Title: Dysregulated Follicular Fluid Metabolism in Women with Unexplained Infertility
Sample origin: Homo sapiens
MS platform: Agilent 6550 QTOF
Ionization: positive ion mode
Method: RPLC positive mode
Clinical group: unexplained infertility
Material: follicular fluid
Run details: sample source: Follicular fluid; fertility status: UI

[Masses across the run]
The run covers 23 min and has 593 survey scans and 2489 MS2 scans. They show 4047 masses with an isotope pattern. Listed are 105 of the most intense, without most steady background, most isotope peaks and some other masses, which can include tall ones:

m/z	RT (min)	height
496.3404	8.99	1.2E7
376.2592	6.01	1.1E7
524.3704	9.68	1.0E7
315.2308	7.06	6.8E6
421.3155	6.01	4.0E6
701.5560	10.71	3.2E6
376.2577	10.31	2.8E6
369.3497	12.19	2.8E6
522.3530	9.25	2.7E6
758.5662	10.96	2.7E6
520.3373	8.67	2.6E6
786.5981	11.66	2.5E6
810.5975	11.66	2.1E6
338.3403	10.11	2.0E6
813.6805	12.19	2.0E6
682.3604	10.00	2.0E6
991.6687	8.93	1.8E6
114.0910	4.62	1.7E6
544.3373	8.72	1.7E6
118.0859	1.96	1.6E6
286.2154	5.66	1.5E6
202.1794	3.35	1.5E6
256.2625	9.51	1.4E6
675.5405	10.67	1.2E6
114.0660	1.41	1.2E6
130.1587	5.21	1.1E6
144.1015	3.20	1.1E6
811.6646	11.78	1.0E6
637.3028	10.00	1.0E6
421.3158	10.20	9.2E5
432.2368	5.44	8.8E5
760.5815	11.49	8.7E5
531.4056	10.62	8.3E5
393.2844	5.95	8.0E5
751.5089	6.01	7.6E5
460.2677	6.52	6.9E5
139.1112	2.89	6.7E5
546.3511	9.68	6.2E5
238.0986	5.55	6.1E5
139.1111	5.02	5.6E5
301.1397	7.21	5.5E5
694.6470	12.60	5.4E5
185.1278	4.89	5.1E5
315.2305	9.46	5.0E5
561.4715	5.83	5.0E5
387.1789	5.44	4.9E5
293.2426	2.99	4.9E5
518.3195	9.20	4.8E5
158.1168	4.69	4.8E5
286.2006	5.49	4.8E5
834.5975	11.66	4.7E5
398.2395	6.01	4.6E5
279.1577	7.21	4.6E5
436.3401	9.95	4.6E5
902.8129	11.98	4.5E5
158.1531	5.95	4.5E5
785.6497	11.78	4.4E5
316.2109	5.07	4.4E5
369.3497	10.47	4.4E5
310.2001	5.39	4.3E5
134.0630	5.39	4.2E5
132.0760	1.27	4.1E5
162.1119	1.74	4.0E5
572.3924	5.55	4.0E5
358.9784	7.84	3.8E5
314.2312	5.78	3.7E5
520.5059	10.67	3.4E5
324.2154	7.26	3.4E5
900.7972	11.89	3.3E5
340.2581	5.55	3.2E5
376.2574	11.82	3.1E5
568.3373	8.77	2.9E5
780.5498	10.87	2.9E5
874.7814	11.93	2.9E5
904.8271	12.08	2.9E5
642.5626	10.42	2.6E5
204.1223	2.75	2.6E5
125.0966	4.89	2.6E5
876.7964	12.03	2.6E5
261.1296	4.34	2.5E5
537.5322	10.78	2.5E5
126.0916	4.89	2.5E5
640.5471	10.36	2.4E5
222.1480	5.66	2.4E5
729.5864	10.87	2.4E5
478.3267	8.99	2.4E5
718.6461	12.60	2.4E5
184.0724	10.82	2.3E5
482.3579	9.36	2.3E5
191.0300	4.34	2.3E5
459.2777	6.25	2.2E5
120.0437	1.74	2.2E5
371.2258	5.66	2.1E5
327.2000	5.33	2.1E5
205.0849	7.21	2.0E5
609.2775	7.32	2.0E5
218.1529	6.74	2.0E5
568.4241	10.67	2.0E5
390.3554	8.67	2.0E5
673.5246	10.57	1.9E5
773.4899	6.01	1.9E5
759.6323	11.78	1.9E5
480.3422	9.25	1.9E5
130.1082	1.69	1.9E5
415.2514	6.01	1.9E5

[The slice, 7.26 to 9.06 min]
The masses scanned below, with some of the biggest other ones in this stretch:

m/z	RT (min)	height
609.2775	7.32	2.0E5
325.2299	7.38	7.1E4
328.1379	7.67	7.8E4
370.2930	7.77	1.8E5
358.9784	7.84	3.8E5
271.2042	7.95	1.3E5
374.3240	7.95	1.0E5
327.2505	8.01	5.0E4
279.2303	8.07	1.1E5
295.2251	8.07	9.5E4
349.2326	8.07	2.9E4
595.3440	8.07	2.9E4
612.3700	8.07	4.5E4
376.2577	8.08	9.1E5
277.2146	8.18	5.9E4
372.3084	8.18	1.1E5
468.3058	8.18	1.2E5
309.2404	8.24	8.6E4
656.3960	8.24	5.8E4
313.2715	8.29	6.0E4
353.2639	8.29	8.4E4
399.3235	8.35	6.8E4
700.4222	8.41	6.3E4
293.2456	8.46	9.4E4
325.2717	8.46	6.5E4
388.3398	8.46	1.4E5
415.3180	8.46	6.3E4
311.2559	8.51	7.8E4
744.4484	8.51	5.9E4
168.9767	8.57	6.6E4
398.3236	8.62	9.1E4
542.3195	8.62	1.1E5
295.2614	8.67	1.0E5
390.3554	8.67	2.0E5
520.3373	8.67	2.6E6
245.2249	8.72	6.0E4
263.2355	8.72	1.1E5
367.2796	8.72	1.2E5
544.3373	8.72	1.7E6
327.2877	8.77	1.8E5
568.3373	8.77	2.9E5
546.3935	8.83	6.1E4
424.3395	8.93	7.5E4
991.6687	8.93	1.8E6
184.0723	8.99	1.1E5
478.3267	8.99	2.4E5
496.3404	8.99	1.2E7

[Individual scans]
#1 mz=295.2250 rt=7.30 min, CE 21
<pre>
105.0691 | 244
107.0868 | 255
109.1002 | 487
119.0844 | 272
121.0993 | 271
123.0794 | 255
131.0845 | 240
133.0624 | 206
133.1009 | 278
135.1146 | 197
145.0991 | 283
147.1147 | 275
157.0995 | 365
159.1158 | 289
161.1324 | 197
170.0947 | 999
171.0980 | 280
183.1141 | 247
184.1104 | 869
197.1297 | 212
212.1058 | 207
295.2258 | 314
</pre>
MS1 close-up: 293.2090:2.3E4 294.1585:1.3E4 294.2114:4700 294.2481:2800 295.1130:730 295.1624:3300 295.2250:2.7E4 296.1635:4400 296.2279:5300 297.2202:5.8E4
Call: Ion formula probably C18H31O3+. The call may need more than this one scan.

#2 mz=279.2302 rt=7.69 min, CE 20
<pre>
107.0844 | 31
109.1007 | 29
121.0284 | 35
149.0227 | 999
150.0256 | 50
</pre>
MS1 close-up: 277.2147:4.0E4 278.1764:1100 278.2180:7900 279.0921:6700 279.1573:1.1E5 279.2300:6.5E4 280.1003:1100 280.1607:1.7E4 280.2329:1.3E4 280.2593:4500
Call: Ion formula probably C18H31O2+. The call may need more than this one scan. Much of the strong signal is not assigned to this ion. The spectrum may be mixed.

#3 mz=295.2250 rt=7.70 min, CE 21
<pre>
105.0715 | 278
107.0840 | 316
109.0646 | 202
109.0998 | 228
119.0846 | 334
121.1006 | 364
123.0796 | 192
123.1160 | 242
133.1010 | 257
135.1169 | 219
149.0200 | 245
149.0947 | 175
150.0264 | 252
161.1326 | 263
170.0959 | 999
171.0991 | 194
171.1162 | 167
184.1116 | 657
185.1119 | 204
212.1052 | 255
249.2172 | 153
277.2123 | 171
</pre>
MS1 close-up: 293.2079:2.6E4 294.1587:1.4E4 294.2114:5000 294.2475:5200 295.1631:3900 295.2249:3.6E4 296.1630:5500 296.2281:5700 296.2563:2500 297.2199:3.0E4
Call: Likely formula C18H30O3 ([M+H]+, ion C18H31O3+). Much of the strong signal is not assigned to this ion.

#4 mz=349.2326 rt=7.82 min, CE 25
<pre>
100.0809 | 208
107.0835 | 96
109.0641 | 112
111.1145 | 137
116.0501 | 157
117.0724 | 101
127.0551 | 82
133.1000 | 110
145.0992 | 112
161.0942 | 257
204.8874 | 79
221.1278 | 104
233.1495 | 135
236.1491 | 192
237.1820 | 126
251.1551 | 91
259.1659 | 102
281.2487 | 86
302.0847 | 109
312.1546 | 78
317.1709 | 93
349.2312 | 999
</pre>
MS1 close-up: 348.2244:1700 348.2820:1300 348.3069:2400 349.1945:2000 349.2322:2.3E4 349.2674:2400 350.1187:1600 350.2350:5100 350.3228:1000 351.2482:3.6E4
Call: Ion formula probably C19H34NaO4+. Another ion of the same compound would help confirm this.

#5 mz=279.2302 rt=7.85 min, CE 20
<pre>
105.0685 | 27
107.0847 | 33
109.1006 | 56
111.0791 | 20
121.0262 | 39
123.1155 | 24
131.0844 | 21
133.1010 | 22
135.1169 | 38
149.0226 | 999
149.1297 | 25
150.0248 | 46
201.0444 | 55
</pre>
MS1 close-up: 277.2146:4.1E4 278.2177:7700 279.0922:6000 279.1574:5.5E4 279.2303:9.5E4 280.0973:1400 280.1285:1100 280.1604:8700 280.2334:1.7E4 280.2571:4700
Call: Ion formula probably C18H31O2+. The call may need more than this one scan. Much of the strong signal is not assigned to this ion.

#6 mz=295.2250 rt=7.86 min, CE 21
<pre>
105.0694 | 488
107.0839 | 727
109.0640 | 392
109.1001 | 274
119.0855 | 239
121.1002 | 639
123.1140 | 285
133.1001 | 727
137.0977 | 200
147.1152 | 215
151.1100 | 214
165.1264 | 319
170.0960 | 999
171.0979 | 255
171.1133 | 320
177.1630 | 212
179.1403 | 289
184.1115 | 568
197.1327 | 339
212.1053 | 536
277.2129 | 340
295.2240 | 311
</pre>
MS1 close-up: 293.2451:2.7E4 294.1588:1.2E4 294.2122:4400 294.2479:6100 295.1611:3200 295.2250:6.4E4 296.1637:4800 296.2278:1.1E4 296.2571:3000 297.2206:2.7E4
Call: Likely formula C18H30O3 ([M+H]+, ion C18H31O3+).

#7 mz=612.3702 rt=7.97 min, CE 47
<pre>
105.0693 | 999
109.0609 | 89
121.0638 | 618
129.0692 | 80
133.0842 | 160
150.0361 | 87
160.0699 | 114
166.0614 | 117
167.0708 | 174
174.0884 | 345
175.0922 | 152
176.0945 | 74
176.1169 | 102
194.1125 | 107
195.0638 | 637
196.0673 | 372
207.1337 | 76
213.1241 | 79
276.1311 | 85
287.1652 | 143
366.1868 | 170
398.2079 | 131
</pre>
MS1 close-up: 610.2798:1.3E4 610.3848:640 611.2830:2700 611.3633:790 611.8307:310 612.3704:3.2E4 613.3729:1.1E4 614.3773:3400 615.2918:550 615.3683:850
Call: By mass alone: 129.0692 C10H9+, 105.0693 C8H9+. Formula: undetermined. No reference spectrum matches.

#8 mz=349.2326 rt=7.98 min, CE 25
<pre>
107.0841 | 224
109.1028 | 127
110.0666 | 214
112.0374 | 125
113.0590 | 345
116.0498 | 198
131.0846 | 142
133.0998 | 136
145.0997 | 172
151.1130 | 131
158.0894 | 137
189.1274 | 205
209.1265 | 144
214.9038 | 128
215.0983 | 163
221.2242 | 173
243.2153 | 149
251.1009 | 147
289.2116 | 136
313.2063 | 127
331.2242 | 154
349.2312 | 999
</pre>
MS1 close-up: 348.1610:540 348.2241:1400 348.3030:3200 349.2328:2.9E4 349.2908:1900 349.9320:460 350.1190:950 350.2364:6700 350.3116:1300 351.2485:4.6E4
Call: Ion formula probably C19H34NaO4+. Another ion of the same compound would help confirm this.

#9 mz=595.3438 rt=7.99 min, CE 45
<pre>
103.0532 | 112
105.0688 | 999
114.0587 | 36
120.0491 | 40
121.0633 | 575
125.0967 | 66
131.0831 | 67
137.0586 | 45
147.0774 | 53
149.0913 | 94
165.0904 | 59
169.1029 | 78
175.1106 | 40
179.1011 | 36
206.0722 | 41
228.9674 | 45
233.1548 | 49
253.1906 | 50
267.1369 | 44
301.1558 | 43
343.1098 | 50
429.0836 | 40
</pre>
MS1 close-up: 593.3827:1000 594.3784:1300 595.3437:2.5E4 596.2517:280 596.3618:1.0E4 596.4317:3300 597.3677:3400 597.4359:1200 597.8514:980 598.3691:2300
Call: By mass alone: 149.0913 C5H13N2O3+, 105.0688 C8H9+, 103.0532 C8H7+. Formula: undetermined. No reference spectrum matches.

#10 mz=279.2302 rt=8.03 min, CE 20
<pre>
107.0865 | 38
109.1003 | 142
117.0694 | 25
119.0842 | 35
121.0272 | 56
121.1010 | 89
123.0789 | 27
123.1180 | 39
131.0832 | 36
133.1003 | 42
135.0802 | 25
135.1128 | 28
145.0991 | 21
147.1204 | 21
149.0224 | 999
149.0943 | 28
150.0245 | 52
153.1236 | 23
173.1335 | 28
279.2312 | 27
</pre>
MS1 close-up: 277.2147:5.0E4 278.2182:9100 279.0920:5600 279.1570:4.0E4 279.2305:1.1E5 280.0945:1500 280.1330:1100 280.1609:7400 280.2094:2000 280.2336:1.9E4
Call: Ion formula probably C18H31O2+. A better scan would help confirm this. Much of the strong signal is not assigned to this ion.

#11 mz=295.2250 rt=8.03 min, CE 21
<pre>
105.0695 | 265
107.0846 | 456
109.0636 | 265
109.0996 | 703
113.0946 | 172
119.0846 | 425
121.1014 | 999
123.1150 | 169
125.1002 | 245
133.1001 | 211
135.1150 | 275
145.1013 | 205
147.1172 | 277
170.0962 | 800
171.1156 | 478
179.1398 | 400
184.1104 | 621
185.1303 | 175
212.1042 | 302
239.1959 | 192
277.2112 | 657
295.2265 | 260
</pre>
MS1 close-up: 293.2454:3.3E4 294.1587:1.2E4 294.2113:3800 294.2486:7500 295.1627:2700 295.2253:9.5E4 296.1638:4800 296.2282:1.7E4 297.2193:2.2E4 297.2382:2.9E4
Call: The ion is C18H31O3+. A better scan would help confirm this.

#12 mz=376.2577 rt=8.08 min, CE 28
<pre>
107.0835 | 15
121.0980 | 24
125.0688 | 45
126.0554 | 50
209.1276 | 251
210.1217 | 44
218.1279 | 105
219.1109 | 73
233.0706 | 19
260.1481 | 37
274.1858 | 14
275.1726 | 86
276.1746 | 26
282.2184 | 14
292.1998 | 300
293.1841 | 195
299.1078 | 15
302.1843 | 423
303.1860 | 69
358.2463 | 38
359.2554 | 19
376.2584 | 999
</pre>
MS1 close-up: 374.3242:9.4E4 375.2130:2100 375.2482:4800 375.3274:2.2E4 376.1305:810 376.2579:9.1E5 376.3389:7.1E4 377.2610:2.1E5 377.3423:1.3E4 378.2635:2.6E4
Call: The ion is C21H34N3O3+.
Peak formulas, by exact mass:
  376.2584 = C21H34N3O3+ precursor
  358.2463 = C21H32N3O2+ loss of H2O
  302.1843 = C17H24N3O2+ loss of C4H10O
  293.1841 = C16H25N2O3+ loss of C5H9N
  292.1998 = C16H26N3O2+ loss of C5H8O
  275.1726 = C16H23N2O2+
  219.1109 = C12H15N2O2+
  218.1279 = C12H16N3O+
  210.1217 = C10H16N3O2+
  209.1276 = C11H17N2O2+

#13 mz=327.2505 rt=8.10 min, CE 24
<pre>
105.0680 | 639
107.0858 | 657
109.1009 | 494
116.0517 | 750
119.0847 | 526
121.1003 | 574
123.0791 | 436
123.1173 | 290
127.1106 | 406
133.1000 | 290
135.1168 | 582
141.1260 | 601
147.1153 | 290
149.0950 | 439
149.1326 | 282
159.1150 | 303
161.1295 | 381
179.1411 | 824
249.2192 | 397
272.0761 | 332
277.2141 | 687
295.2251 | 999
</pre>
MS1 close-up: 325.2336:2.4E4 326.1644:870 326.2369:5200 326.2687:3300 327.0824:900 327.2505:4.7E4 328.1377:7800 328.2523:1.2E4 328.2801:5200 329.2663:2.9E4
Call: Ion formula probably C19H35O4+.
Peak formulas, by exact mass:
  295.2251 = C18H31O3+ loss of CH4O
  277.2141 = C18H29O2+
  249.2192 = C17H29O+ loss of C2H6O3
  179.1411 = C12H19O+
  159.1150 = C12H15+
  149.0950 = C10H13O+
  147.1153 = C11H15+
  141.1260 = C9H17O+
  135.1168 = C10H15+
  133.1000 = C10H13+
  127.1106 = C8H15O+
  123.0791 = C8H11O+
  121.1003 = C9H13+
  119.0847 = C9H11+
  109.1009 = C8H13+
  107.0858 = C8H11+

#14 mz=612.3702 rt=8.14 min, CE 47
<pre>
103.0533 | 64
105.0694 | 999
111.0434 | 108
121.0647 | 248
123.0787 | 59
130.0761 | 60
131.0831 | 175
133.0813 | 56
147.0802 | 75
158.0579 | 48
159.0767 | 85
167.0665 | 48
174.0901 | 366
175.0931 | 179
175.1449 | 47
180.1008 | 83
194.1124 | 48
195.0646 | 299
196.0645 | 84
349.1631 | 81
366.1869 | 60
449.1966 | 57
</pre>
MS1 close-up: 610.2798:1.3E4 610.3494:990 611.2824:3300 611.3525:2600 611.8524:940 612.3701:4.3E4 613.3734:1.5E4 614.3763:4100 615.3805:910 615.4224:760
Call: By mass alone: 121.0647 C8H9O+, 111.0434 C6H7O2+, 105.0694 C8H9+, 103.0533 C8H7+. Formula: undetermined. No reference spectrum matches.

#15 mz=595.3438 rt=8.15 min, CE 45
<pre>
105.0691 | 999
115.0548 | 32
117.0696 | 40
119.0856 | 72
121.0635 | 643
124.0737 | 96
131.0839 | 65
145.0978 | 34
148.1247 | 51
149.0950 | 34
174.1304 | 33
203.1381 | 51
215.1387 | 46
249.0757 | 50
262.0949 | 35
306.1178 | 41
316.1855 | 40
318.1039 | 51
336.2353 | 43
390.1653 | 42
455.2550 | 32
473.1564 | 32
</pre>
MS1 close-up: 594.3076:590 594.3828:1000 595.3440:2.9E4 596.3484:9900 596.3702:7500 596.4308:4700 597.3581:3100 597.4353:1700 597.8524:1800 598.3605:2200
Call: Ion formula probably C32H51O10+.
Peak formulas, by exact mass:
  131.0839 = C10H11+
  121.0635 = C8H9O+
  119.0856 = C9H11+
  117.0696 = C9H9+
  105.0691 = C8H9+

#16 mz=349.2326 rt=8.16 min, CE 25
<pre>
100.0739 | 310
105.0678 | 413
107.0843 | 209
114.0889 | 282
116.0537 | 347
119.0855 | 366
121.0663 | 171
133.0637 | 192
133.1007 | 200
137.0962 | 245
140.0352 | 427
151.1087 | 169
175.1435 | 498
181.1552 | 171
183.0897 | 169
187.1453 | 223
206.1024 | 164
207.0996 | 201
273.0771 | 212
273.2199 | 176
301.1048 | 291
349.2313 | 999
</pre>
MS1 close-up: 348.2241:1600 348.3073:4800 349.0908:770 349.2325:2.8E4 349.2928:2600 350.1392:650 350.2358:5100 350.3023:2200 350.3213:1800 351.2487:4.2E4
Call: Ion formula probably C19H34NaO4+. Another ion of the same compound would help confirm this.

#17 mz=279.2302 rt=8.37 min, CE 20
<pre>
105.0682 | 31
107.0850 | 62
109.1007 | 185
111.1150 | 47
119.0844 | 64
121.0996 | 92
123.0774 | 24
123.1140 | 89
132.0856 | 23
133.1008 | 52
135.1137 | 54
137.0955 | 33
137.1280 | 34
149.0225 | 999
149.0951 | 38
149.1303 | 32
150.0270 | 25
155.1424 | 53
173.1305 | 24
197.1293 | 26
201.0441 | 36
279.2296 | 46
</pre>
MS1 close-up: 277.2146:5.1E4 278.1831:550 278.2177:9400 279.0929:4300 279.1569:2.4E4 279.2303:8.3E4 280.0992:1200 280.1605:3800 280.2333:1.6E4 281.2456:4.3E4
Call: Ion formula probably C18H31O2+. A better scan would help confirm this. Much of the strong signal is not assigned to this ion.

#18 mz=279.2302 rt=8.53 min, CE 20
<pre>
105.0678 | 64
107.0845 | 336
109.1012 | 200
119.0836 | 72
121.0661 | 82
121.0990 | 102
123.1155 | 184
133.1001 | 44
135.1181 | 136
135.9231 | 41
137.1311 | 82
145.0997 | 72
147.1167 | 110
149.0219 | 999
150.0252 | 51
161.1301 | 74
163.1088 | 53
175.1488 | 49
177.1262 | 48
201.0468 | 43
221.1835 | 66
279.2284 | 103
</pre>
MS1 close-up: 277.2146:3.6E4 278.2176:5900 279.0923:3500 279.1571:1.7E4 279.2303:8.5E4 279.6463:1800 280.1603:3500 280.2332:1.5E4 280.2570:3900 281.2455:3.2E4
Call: Ion formula probably C18H31O2+. The call may need more than this one scan. Much of the strong signal is not assigned to this ion.

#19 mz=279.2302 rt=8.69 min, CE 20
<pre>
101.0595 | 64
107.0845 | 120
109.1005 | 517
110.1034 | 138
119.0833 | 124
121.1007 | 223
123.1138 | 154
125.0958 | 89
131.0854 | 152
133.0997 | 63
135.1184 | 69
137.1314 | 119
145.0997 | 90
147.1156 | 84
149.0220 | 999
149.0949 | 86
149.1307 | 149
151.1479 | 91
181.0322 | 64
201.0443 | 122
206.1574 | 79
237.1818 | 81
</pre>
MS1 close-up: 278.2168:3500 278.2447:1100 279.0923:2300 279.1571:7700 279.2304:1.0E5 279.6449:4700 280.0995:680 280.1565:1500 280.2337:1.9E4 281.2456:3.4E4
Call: The ion is C18H31O2+. Much of the strong signal is not assigned to this ion.

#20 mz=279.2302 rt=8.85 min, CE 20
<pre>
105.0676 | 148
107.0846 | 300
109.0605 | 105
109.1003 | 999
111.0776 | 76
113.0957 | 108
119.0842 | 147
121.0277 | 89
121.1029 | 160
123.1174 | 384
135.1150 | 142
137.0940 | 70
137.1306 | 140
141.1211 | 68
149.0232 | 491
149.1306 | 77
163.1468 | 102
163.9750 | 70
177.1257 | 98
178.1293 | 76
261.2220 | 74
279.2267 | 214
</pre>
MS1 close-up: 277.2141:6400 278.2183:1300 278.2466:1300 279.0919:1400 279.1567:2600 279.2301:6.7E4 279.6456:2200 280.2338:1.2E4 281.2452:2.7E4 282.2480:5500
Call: Ion formula probably C18H31O2+. The call may need more than this one scan.
Peak formulas, by exact mass:
  177.1257 = C12H17O+
  163.1468 = C12H19+
  149.1306 = C11H17+
  119.0842 = C9H11+
  113.0957 = C7H13O+
  109.1003 = C8H13+
  107.0846 = C8H11+

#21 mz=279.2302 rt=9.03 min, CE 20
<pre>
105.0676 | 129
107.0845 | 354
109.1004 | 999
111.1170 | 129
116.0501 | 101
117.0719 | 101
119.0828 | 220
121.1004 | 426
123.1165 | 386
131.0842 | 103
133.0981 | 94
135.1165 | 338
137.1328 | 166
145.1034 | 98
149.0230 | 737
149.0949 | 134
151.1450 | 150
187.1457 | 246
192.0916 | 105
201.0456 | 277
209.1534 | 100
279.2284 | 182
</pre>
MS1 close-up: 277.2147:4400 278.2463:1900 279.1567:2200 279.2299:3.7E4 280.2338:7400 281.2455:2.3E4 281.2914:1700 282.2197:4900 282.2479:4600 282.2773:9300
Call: Ion formula probably C18H31O2+. The call may need more than this one scan.
Peak formulas, by exact mass:
  279.2284 = C18H31O2+ precursor
  149.0949 = C10H13O+
  135.1165 = C10H15+
  131.0842 = C10H11+
  123.1165 = C9H15+
  121.1004 = C9H13+
  111.1170 = C8H15+
  109.1004 = C8H13+
  107.0845 = C8H11+

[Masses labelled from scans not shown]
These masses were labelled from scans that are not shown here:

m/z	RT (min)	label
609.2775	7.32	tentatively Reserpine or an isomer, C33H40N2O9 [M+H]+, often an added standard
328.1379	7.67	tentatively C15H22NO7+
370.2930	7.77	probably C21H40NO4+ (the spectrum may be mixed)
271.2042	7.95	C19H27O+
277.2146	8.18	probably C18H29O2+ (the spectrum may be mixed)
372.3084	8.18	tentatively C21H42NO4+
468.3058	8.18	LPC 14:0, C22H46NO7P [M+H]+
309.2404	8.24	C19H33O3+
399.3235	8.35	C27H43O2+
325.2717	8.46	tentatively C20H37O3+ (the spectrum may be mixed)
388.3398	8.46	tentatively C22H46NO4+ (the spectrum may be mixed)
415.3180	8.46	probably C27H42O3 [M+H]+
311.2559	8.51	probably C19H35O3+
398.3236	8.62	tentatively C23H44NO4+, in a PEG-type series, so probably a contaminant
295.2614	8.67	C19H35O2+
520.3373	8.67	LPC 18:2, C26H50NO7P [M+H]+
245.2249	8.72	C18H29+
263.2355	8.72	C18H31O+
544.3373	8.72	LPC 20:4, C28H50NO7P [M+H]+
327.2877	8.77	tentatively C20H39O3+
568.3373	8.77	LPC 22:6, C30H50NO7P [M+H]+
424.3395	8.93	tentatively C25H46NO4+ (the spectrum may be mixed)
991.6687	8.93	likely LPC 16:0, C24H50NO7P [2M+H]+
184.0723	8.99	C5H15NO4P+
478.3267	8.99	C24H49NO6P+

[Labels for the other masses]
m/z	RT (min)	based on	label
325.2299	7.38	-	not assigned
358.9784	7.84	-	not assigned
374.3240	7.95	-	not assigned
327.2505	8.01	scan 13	tentatively C19H35O4+
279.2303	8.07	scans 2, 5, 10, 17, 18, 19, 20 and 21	tentatively C18H31O2+ (the spectrum may be mixed)
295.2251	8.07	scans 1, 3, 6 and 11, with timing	C18H31O3+, probably an in-source fragment of the molecule that gives 327.2505 (tentatively C19H35O4+)
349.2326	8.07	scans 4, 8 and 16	tentatively C19H34NaO4+
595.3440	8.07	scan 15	tentatively C32H51O10+, in a PEG-type series, so probably a contaminant
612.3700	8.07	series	likely a PEG-type polymer or detergent, in a series 44.026 Da apart in neutral mass
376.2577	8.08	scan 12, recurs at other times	C21H34N3O3+ (perhaps background, or a peak's tail)
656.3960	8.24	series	likely a PEG-type polymer or detergent, in a series 44.026 Da apart in neutral mass
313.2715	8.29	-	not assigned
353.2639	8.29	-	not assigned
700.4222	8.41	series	likely a PEG-type polymer or detergent, in a series 44.026 Da apart in neutral mass
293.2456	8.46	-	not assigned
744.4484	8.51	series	likely a PEG-type polymer or detergent, in a series 44.026 Da apart in neutral mass
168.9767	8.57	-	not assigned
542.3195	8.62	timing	probably [M+Na]+ of the molecule that gives 520.3373 (LPC 18:2)
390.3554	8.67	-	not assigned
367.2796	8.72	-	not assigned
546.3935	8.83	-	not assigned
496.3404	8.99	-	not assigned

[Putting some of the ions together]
- At 8.67 min, 2 masses probably come from one molecule, LPC 18:2 (C26H50NO7P): 520.3373 [M+H]+ and 542.3195 [M+Na]+.